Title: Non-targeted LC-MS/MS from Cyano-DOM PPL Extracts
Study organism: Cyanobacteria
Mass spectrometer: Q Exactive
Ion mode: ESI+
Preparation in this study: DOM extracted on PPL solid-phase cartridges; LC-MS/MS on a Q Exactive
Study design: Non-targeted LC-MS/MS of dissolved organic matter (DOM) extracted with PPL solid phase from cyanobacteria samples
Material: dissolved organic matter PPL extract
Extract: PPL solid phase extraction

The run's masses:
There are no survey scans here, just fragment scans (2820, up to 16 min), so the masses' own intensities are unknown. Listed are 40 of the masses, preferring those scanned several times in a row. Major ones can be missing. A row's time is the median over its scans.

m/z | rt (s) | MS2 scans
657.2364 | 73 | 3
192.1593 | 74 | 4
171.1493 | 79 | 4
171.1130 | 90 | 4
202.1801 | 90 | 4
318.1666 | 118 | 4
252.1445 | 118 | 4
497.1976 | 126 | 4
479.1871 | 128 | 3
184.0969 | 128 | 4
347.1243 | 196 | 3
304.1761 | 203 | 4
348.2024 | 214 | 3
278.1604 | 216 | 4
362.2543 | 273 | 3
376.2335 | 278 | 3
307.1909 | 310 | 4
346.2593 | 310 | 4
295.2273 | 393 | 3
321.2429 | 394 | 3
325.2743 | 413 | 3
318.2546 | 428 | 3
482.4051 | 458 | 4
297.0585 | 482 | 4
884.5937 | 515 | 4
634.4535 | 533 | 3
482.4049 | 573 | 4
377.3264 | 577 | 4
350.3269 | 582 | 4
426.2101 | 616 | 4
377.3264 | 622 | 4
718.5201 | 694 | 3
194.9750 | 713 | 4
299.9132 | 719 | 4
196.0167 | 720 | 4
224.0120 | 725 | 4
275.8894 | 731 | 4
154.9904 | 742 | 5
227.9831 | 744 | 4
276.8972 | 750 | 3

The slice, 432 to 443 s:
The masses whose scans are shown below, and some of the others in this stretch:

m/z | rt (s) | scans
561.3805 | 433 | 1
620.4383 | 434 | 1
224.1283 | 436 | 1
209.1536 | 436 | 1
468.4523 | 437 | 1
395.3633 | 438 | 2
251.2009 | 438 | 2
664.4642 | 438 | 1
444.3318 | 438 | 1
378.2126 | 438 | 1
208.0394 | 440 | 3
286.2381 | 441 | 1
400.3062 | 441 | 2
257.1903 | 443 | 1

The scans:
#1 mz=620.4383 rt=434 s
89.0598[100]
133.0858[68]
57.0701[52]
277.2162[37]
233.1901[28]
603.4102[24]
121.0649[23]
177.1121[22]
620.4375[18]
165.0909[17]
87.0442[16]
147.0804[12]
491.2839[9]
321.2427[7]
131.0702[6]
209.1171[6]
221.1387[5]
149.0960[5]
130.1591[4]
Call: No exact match. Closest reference: Nonoxynol-9, CCCCCCCCCc1ccc(OCCOCCOCCOCCOCCOCCOCCOCCOCCO)cc1 ([M+NH4]+ 634.4525), shifted by -14.0157 (-CH2). So [M+NH4]+ of C32H58O10. Most simply one CH2 fewer (demethylated form or lower homolog), position undetermined. The formula is firmer than the structure.
Fragment ions: 57.0701 C4H9+; 87.0442 C4H7O2+; 89.0598 C4H9O2+; 121.0649 C8H9O+; 131.0702 C6H11O3+; 133.0858 C6H13O3+; 147.0804 C10H11O+; 149.0960 C10H13O+; 165.0909 C10H13O2+; 177.1121 C8H17O4+; 209.1171 C12H17O3+; 221.1387 C10H21O5+; 233.1901 C16H25O+; 277.2162 C18H29O2+; 321.2427 C20H33O3+; 491.2839 C24H43O10+; 603.4102 C32H59O10+; 620.4375 C32H62NO10+ precursor

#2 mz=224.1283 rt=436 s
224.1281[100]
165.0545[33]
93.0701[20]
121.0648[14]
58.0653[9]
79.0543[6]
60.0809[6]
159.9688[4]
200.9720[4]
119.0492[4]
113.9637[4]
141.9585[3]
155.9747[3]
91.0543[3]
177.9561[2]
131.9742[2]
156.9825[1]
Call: The ion is C12H18NO3+.
Fragment ions: 58.0653 C3H8N+; 60.0809 C3H10N+; 79.0543 C6H7+; 91.0543 C7H7+; 93.0701 C7H9+; 119.0492 C8H7O+; 121.0648 C8H9O+; 165.0545 C9H9O3+; 224.1281 C12H18NO3+ precursor

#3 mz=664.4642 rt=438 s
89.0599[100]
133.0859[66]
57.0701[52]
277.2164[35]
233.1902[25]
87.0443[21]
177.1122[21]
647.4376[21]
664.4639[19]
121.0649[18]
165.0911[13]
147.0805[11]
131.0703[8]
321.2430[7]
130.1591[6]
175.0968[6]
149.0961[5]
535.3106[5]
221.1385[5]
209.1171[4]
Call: The ion is C34H66NO11+. Class: Benzene and substituted derivatives.
Fragment ions: 57.0701 C4H9+; 87.0443 C4H7O2+; 89.0599 C4H9O2+; 121.0649 C8H9O+; 131.0703 C6H11O3+; 133.0859 C6H13O3+; 147.0805 C10H11O+; 149.0961 C10H13O+; 165.0911 C10H13O2+; 175.0968 C8H15O4+; 177.1122 C8H17O4+; 209.1171 C12H17O3+; 221.1385 C10H21O5+; 233.1902 C16H25O+; 277.2164 C18H29O2+; 321.2430 C20H33O3+; 535.3106 C26H47O11+; 647.4376 C34H63O11+; 664.4639 C34H66NO11+ precursor

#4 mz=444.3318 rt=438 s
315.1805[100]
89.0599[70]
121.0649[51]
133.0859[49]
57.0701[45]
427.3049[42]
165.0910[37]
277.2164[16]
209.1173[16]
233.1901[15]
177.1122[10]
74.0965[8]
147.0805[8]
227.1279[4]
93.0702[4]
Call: The ion is C24H46NO6+.
Fragment ions: 57.0701 C4H9+; 93.0702 C7H9+; 121.0649 C8H9O+; 147.0805 C10H11O+; 165.0910 C10H13O2+; 209.1173 C12H17O3+; 227.1279 C12H19O4+; 233.1901 C16H25O+; 315.1805 C16H27O6+; 427.3049 C24H43O6+

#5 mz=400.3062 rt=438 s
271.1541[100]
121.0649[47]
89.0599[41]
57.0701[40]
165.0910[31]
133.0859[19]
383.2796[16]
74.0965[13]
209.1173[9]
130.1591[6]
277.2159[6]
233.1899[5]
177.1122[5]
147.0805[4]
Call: The ion is C22H42NO5+.
Fragment ions: 57.0701 C4H9+; 121.0649 C8H9O+; 147.0805 C10H11O+; 165.0910 C10H13O2+; 209.1173 C12H17O3+; 271.1541 C14H23O5+; 383.2796 C22H39O5+

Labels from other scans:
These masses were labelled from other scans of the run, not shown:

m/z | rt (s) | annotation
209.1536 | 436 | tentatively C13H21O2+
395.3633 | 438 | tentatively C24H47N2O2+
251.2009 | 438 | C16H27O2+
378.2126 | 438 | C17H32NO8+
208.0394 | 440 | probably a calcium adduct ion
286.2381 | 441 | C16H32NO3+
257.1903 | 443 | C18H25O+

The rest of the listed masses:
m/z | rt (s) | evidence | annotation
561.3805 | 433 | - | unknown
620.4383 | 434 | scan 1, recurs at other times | probably C32H58O10 [M+NH4]+ (perhaps background, or a peak's tail)
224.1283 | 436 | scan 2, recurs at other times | C12H18NO3+ (perhaps background, or a peak's tail)
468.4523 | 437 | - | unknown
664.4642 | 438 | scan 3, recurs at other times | C34H66NO11+ (perhaps background, or a peak's tail)
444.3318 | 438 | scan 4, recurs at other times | C24H46NO6+ (perhaps background, or a peak's tail)
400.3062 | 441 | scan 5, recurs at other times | C22H42NO5+ (perhaps background, or a peak's tail)